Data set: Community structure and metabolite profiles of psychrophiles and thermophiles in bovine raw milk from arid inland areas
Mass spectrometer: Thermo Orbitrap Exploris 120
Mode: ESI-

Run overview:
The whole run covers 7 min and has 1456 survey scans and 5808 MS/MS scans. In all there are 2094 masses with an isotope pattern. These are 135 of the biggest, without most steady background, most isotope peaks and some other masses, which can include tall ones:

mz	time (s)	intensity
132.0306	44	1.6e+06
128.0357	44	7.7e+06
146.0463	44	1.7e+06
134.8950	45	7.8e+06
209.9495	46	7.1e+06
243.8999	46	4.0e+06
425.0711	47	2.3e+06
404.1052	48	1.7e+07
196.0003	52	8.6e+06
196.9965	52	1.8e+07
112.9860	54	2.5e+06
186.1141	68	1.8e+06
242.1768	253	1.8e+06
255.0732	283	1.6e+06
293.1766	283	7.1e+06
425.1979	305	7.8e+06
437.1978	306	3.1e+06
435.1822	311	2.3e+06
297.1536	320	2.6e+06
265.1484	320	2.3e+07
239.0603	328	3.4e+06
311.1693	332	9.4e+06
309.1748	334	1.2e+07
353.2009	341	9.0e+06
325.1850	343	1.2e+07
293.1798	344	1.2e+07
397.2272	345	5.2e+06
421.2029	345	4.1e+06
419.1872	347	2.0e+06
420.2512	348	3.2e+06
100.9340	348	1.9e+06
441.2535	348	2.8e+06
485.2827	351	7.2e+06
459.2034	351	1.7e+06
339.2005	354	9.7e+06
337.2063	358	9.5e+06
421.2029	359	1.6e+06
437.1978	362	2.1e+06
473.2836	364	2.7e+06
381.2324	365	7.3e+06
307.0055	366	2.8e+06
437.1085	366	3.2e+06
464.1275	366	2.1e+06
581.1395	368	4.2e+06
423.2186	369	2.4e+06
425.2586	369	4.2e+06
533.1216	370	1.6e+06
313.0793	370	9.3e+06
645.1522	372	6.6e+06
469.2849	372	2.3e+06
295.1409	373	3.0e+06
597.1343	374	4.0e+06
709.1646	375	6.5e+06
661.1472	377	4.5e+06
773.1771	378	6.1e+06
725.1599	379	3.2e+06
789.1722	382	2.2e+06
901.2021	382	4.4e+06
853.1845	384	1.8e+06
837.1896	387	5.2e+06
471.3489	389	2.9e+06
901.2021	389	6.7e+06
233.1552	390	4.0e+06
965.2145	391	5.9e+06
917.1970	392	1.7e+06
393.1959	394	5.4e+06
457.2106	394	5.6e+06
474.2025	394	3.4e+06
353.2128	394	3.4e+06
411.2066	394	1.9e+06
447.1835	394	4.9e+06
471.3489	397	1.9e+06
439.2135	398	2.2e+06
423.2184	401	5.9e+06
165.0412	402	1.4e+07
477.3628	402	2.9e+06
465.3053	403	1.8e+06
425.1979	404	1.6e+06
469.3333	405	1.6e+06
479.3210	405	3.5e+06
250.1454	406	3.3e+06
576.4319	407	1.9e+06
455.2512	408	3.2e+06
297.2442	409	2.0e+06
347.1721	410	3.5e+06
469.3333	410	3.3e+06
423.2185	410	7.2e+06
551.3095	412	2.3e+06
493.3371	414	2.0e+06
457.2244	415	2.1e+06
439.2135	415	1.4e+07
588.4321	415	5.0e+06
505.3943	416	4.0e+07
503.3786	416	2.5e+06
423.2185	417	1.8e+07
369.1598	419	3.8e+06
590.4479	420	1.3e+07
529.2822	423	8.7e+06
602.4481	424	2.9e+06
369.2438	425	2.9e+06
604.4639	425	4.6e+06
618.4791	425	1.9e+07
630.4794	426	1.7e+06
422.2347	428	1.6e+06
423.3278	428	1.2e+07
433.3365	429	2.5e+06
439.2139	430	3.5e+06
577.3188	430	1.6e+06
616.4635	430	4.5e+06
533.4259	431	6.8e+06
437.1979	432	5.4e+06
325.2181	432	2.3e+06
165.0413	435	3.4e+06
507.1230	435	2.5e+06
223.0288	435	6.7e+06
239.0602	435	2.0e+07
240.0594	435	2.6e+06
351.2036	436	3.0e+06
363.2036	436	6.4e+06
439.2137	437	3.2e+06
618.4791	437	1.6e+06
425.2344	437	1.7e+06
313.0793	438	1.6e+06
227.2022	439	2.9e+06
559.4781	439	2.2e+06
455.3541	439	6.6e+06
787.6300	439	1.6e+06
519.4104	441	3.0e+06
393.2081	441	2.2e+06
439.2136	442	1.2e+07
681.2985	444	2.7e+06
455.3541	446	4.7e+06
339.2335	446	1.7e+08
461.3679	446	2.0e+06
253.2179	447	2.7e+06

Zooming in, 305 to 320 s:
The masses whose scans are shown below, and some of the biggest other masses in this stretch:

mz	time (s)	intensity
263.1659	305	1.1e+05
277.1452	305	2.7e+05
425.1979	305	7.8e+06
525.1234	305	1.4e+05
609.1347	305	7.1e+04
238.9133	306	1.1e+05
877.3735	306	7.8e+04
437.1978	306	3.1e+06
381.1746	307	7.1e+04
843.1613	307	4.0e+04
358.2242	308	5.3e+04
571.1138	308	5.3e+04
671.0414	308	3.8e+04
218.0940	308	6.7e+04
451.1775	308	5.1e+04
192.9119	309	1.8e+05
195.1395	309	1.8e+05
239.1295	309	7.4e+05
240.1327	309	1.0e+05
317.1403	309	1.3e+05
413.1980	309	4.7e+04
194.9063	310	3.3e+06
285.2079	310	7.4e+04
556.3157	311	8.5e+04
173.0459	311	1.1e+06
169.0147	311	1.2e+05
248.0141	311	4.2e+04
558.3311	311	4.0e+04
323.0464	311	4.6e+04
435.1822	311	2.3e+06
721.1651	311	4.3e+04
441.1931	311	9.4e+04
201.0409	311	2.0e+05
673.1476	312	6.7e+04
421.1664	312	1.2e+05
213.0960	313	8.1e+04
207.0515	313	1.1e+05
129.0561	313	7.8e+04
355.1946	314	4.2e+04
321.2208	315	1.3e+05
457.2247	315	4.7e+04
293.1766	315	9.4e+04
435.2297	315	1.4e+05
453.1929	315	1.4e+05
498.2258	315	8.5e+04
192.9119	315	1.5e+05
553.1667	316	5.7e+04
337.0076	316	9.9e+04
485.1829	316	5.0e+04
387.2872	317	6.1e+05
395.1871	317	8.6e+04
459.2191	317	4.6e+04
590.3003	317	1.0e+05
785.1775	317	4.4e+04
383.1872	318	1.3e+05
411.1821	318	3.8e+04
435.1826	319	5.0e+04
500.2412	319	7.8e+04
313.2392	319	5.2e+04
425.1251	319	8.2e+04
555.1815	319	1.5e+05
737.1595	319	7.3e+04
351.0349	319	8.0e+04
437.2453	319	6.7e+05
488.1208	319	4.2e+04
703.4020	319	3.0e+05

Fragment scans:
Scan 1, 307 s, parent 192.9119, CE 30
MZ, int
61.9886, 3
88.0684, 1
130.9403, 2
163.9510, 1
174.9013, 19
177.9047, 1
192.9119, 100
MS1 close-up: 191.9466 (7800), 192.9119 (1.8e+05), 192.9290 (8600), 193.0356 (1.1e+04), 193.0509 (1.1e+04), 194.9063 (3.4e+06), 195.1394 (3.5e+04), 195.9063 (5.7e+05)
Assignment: Reads as inorganic or metal-containing ion.

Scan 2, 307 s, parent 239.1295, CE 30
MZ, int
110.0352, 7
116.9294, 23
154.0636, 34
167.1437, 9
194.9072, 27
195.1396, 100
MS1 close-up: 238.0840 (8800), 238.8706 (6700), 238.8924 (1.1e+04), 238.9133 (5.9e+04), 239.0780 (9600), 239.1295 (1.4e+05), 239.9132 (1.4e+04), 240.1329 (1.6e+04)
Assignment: C13H19O4-; most likely C13H20O4 as [M-H]-. No structure assigned. A better scan would help confirm this.
Peak formulas, by exact mass:
  154.0636 = C8H10O3-•
  167.1437 = C11H19O-
  195.1396 = C12H19O2-

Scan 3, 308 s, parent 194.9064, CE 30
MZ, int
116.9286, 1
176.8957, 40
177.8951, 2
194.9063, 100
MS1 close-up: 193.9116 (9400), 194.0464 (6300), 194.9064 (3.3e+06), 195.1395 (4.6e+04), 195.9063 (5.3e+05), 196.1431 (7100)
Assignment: Reads as inorganic or metal-containing ion.

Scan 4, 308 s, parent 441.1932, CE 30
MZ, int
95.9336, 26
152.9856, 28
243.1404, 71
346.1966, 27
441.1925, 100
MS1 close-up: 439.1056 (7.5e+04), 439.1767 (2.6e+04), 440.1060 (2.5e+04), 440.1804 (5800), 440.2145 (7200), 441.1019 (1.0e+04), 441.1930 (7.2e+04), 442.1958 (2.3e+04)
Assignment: Best ion formula, uncertain: C25H29O7-.

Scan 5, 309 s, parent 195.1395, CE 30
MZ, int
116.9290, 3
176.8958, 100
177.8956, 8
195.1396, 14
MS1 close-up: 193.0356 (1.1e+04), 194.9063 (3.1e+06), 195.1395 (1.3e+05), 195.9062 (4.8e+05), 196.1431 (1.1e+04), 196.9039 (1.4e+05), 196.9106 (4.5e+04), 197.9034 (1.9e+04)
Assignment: Ion formula C12H19O2-; adduct and structure open. Possibly formed in the source. The spectrum may be mixed.

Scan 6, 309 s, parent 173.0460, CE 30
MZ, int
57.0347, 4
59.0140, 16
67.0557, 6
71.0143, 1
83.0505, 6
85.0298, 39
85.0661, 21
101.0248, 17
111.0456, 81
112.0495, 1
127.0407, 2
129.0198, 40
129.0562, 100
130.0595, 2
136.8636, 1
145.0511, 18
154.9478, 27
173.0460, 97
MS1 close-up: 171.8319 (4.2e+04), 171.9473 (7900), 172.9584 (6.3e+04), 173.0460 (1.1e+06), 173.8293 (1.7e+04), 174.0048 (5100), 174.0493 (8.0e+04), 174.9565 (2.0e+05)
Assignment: C7H9O5-; most likely C7H10O5 as [M-H]-. No structure assigned.
Candidates for C7H10O5 [M-H]-, with the chance of each:
  2-Oxoheptanedioic acid, O=C(O)CCCCC(=O)C(=O)O 30%
  C=C(C(=O)O)C(O)CCC(=O)O (in silico) 5%
  2-(2-oxoethyl)pentanedioic acid, O=CCC(CCC(=O)O)C(=O)O 4%
  O=C(O)CCC1OC(=O)CC1O (in silico) 3%
  other 58%
Peak formulas, by exact mass:
  57.0347 = C3H5O-
  59.0140 = C2H3O2-
  67.0557 = C5H7-
  83.0505 = C5H7O-
  85.0298 = C4H5O2-
  85.0661 = C5H9O-
  101.0248 = C4H5O3-
  111.0456 = C6H7O2-
  129.0198 = C5H5O4-
  129.0562 = C6H9O3-
  145.0511 = C6H9O4-
  173.0460 = C7H9O5- precursor

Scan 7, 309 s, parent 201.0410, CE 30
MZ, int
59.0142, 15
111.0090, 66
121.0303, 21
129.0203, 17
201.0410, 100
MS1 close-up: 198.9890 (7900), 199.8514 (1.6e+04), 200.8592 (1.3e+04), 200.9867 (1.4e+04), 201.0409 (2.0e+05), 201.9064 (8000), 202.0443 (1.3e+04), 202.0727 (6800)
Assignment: Ion formula C8H9O6-; adduct and structure open.
Candidates for C8H10O6 [M-H]-, with the chance of each:
  3-ethoxycarbonylpent-2-enedioic acid, CCOC(=O)C(=CC(=O)O)CC(=O)O 17%
  other 83%
Peak formulas, by exact mass:
  59.0142 = C2H3O2-
  111.0090 = C5H3O3-
  121.0303 = C7H5O2-
  129.0203 = C5H5O4-
  201.0410 = C8H9O6- precursor

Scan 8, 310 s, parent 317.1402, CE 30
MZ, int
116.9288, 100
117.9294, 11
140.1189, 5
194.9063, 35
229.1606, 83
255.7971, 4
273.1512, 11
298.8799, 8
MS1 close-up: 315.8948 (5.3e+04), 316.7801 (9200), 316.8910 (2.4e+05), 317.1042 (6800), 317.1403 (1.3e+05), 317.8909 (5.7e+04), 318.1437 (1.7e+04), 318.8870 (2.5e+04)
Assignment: Best ion formula, uncertain: C18H21O5-. Some main peaks are unassigned, so the spectrum may be mixed. The spectrum may be mixed.

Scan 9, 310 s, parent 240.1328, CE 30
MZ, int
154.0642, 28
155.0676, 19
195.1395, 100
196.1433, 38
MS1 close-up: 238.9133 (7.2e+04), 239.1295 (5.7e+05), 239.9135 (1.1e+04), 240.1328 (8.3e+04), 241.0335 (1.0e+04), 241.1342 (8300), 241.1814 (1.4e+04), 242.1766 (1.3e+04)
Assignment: C13H19O4-; most likely C13H20O4 as [M-H]-. No structure assigned. The selected precursor is its M+1 isotope peak.

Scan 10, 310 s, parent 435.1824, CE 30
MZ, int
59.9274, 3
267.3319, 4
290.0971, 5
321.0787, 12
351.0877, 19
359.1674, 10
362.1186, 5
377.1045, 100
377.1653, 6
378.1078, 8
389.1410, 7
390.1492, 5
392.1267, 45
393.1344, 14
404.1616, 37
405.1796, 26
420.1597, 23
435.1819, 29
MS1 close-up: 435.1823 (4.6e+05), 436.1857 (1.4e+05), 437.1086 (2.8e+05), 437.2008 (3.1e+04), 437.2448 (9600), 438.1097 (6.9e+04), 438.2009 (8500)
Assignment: C26H27O6-; most likely C26H28O6 as [M-H]-. No structure assigned.
Peak formulas, by exact mass:
  321.0787 = C19H13O5-
  351.0877 = C20H15O6-
  359.1674 = C24H23O3-
  377.1045 = C22H17O6-
  389.1410 = C24H21O5-
  392.1267 = C23H20O6-•
  393.1344 = C23H21O6-
  420.1597 = C25H24O6-•
  435.1819 = C26H27O6- precursor

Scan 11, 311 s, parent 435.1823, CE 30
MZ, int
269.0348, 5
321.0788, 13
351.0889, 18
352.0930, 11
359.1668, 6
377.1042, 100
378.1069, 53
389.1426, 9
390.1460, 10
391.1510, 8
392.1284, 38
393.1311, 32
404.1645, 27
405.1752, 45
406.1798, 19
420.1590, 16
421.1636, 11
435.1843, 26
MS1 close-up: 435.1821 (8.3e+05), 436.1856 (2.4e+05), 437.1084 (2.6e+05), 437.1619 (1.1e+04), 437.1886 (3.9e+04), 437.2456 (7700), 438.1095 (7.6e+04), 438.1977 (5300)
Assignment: Best ion formula, uncertain: C26H27O6-. A better scan would help confirm this.
Peak formulas, by exact mass:
  321.0788 = C19H13O5-
  351.0889 = C20H15O6-
  359.1668 = C24H23O3-
  377.1042 = C22H17O6-
  392.1284 = C23H20O6-•
  404.1645 = C25H24O5-•
  420.1590 = C25H24O6-•
  435.1843 = C26H27O6- precursor

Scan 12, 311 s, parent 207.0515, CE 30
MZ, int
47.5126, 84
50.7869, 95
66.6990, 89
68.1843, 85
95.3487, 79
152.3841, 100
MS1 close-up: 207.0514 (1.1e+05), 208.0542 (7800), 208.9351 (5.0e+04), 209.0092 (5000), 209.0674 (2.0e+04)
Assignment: Ion formula C7H11O7-; adduct and structure open. A better scan would help confirm this. Some main peaks are unassigned, so the spectrum may be mixed.

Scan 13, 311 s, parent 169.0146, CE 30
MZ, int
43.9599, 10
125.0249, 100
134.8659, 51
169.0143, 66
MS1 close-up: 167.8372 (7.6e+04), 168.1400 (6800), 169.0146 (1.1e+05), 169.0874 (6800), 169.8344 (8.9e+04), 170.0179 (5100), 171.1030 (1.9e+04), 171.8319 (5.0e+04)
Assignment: C7H5O5-; most likely C7H6O5 as [M-H]-. No structure assigned.
Peak formulas, by exact mass:
  125.0249 = C6H5O3-
  169.0143 = C7H5O5- precursor

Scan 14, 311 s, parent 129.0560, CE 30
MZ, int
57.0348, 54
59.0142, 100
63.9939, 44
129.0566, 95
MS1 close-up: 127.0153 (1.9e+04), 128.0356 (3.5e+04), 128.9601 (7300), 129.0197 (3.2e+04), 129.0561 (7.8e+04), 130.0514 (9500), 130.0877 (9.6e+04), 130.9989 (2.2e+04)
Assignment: Ion formula C6H9O3-; adduct and structure open.
Peak formulas, by exact mass:
  57.0348 = C3H5O-
  59.0142 = C2H3O2-
  129.0566 = C6H9O3- precursor

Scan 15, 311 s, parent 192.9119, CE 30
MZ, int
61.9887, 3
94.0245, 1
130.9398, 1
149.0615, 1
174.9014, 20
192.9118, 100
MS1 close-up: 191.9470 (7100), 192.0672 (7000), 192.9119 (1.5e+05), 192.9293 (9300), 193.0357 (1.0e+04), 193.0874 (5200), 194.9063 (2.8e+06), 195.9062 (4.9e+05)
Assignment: Reads as inorganic or metal-containing ion. A better scan would help confirm this.

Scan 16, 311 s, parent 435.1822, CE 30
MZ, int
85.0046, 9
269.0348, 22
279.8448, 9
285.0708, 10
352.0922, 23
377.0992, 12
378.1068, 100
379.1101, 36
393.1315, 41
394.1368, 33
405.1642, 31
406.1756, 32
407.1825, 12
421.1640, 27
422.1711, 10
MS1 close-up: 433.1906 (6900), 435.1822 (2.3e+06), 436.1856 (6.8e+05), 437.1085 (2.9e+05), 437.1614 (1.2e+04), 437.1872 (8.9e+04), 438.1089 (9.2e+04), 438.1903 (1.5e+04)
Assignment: Ion formula C26H27O6-; adduct and structure open. A better scan would help confirm this. Some main peaks are unassigned, so the spectrum may be mixed.

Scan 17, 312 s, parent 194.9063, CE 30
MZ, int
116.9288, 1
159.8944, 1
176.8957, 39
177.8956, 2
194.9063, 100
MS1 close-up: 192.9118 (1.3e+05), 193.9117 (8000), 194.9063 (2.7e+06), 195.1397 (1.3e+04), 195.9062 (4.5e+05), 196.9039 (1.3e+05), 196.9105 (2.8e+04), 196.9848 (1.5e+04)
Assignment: Reads as inorganic or metal-containing ion.

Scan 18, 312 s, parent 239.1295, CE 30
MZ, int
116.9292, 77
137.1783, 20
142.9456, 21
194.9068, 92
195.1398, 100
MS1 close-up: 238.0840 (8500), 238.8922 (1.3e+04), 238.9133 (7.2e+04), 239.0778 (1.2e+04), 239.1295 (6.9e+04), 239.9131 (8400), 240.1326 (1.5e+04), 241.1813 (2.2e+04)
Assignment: Best ion formula, uncertain: C13H19O4-. Some main peaks are unassigned, so the spectrum may be mixed. The spectrum may be mixed.

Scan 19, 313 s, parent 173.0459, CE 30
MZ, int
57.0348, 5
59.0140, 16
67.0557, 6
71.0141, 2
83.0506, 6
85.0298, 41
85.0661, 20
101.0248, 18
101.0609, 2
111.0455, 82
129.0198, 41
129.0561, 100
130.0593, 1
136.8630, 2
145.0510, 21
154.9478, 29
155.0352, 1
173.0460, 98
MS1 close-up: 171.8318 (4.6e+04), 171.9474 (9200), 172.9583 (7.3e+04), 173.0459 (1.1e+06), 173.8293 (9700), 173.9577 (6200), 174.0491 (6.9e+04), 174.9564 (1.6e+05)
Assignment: C7H9O5-; most likely C7H10O5 as [M-H]-. No structure assigned.
Candidates for C7H10O5 [M-H]-, with the chance of each:
  2-Oxoheptanedioic acid, O=C(O)CCCCC(=O)C(=O)O 30%
  C=C(C(=O)O)C(O)CCC(=O)O (in silico) 5%
  2-(2-oxoethyl)pentanedioic acid, O=CCC(CCC(=O)O)C(=O)O 4%
  O=C(O)CCC1OC(=O)CC1O (in silico) 3%
  other 58%
Peak formulas, by exact mass:
  57.0348 = C3H5O-
  59.0140 = C2H3O2-
  67.0557 = C5H7-
  83.0506 = C5H7O-
  85.0298 = C4H5O2-
  85.0661 = C5H9O-
  101.0248 = C4H5O3-
  111.0455 = C6H7O2-
  129.0198 = C5H5O4-
  129.0561 = C6H9O3-
  145.0510 = C6H9O4-
  173.0460 = C7H9O5- precursor

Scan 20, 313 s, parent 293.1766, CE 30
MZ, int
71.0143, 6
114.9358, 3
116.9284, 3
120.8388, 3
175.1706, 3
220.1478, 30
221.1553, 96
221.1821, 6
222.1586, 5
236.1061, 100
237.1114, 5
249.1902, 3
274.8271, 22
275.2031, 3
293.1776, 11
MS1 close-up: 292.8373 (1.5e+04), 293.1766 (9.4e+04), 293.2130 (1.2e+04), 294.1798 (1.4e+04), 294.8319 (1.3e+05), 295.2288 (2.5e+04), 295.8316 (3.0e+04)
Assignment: Tentatively CC(C)(C)C1=CC(O)(CCC(=O)O)C=C(C(C)(C)C)C1=O or a related isomer (C17H26O4, [M-H]-).
Candidates for C17H26O4 [M-H]-, with the chance of each:
  CC(C)(C)C1=CC(O)(CCC(=O)O)C=C(C(C)(C)C)C1=O 33%
  2-(3,5-ditert-butyl-4-hydroxyphenoxy)propanoic acid, CC(Oc1cc(C(C)(C)C)c(O)c(C(C)(C)C)c1)C(=O)O 10%
  other 57%
Peak formulas, by exact mass:
  71.0143 = C3H3O2-
  220.1478 = C14H20O2-•
  221.1553 = C14H21O2-
  236.1061 = C13H16O4-•
  293.1776 = C17H25O4- precursor

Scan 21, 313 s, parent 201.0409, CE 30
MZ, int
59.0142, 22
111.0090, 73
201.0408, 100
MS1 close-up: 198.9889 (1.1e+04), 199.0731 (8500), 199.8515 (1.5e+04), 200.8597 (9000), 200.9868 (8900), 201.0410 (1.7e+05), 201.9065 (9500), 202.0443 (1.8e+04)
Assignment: Ion formula C8H9O6-; adduct and structure open.
Candidates for C8H10O6 [M-H]-, with the chance of each:
  2-(1,2-dihydroxypropyl)-1,3-dioxepine-4,7-dione, CC(O)C(O)C1OC(=O)C=CC(=O)O1 5%
  [5-(2-hydroxyethyl)-2-oxo-1,3-dioxol-4-yl]methyl acetate, CC(=O)OCc1oc(=O)oc1CCO 5%
  2-[2-(2-ethoxy-2-oxoethyl)-3-oxooxiran-2-yl]acetic acid, CCOC(=O)CC1(CC(=O)O)OC1=O 4%
  other 86%
Peak formulas, by exact mass:
  59.0142 = C2H3O2-
  111.0090 = C5H3O3-
  201.0408 = C8H9O6- precursor

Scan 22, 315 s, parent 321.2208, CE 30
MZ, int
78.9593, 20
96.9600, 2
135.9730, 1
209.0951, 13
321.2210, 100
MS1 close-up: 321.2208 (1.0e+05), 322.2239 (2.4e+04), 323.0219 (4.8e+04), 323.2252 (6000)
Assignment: C16H34O4P-; most likely C16H35O4P as [M-H]-. No structure assigned. Likely class: Organic phosphoric acids and derivatives.
Candidates for C16H35O4P [M-H]-, with the chance of each:
  Bis(2-ethylhexyl) phosphate, CCCCC(CC)COP(=O)(O)OCC(CC)CCCC 15%
  dioctyl hydrogen phosphate, CCCCCCCCOP(=O)(O)OCCCCCCCC 5%
  hexadecyl dihydrogen phosphate, CCCCCCCCCCCCCCCCOP(=O)(O)O 3%
  other 77%
Peak formulas, by exact mass:
  78.9593 = O3P-
  209.0951 = C8H18O4P-
  321.2210 = C16H34O4P- precursor

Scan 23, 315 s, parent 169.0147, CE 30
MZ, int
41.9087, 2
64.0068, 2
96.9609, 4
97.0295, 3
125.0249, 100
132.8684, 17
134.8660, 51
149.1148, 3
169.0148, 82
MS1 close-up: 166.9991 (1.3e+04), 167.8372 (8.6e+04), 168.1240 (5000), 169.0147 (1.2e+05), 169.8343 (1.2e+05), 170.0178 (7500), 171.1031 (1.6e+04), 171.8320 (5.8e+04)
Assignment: Tentatively Gallic acid, O=C(O)c1cc(O)c(O)c(O)c1 (C7H6O5, [M-H]-).
Candidates for C7H6O5 [M-H]-, with the chance of each:
  Gallic acid, O=C(O)c1cc(O)c(O)c(O)c1 52%
  Phloroglucinol carboxylic acid, O=C(O)c1c(O)cc(O)cc1O 8%
  other 40%
Peak formulas, by exact mass:
  125.0249 = C6H5O3-
  169.0148 = C7H5O5- precursor

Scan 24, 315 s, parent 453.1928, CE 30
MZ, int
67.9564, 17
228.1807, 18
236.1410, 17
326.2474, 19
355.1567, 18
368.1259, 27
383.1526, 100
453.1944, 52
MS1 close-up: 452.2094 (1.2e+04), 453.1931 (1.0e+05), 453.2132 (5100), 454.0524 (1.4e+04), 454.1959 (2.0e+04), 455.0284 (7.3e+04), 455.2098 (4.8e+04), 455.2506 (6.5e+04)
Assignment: Best ion formula, uncertain: C26H29O7-. A better scan would help confirm this.
Peak formulas, by exact mass:
  355.1567 = C21H23O5-
  368.1259 = C21H20O6-•
  383.1526 = C22H23O6-
  453.1944 = C26H29O7- precursor

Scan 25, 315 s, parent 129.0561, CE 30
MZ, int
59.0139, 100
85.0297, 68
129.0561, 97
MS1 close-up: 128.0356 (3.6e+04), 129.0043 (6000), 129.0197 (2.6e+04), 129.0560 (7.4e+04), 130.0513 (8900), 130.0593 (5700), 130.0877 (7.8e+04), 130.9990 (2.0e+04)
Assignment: Ion formula C6H9O3-; adduct and structure open.
Peak formulas, by exact mass:
  59.0139 = C2H3O2-
  85.0297 = C4H5O2-
  129.0561 = C6H9O3- precursor

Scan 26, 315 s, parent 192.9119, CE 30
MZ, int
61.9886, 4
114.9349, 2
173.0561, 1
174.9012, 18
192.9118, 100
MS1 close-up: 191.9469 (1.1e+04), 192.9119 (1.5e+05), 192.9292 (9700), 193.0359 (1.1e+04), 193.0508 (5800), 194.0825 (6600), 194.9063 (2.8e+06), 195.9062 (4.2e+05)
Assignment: Reads as inorganic or metal-containing ion.

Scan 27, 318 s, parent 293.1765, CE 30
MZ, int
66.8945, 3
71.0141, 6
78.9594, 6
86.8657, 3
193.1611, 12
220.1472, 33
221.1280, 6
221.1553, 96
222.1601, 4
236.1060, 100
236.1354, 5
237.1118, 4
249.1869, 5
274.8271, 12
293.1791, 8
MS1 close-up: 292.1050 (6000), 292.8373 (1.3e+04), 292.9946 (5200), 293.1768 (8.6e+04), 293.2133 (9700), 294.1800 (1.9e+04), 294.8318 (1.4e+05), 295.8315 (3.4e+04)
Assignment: Tentatively CC(C)(C)C1=CC(O)(CCC(=O)O)C=C(C(C)(C)C)C1=O or a related isomer (C17H26O4, [M-H]-).
Candidates for C17H26O4 [M-H]-, with the chance of each:
  CC(C)(C)C1=CC(O)(CCC(=O)O)C=C(C(C)(C)C)C1=O 33%
  2-(3,5-ditert-butyl-4-hydroxyphenoxy)propanoic acid, CC(Oc1cc(C(C)(C)C)c(O)c(C(C)(C)C)c1)C(=O)O 10%
  other 57%
Peak formulas, by exact mass:
  71.0141 = C3H3O2-
  193.1611 = C13H21O-
  220.1472 = C14H20O2-•
  221.1553 = C14H21O2-
  236.1060 = C13H16O4-•
  249.1869 = C16H25O2-
  293.1791 = C17H25O4- precursor

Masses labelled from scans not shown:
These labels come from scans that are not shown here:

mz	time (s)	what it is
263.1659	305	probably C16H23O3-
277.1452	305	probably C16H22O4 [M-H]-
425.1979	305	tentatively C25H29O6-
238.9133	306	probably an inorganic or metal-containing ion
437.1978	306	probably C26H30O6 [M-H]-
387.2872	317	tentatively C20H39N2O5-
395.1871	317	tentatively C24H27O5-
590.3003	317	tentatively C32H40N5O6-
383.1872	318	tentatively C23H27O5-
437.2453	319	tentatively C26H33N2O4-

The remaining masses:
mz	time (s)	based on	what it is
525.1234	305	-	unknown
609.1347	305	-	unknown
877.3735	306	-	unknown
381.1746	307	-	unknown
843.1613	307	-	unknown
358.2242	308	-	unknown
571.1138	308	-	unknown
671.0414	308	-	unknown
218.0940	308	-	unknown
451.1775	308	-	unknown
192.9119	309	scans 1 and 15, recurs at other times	probably an inorganic or metal-containing ion (perhaps background, or a peak's tail)
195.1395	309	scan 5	probably C12H19O2- (the spectrum may be mixed)
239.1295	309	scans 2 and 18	probably C13H20O4 [M-H]-
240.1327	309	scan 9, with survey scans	probably an isotope peak of 239.1295
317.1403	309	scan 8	tentatively C18H21O5- (the spectrum may be mixed)
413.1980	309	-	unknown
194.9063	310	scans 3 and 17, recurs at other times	probably an inorganic or metal-containing ion (perhaps background, or a peak's tail)
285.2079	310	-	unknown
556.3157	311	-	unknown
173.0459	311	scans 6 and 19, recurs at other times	probably C7H10O5 [M-H]- (perhaps background, or a peak's tail)
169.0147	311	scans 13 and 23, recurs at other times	tentatively Gallic acid, C7H6O5 [M-H]- (perhaps background, or a peak's tail)
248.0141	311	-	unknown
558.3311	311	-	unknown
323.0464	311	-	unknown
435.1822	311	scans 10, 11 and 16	probably C26H28O6 [M-H]-
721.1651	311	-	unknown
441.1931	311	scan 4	tentatively C25H29O7-
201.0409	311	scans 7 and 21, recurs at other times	C8H9O6- (perhaps background, or a peak's tail)
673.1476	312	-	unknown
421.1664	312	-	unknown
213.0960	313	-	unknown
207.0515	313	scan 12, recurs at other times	probably C7H11O7- (the spectrum may be mixed) (perhaps background, or a peak's tail)
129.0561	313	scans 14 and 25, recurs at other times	C6H9O3- (perhaps background, or a peak's tail)
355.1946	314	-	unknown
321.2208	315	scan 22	probably C16H35O4P [M-H]-
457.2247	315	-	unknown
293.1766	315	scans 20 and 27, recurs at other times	tentatively CC(C)(C)C1=CC(O)(CCC(=O)O)C=C(C(C)(C)C)C1=O or an isomer, C17H26O4 [M-H]-, usually a lab contaminant (perhaps background, or a peak's tail)
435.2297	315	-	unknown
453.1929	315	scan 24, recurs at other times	tentatively C26H29O7- (perhaps background, or a peak's tail)
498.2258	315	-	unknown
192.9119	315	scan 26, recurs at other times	probably an inorganic or metal-containing ion (perhaps background, or a peak's tail)
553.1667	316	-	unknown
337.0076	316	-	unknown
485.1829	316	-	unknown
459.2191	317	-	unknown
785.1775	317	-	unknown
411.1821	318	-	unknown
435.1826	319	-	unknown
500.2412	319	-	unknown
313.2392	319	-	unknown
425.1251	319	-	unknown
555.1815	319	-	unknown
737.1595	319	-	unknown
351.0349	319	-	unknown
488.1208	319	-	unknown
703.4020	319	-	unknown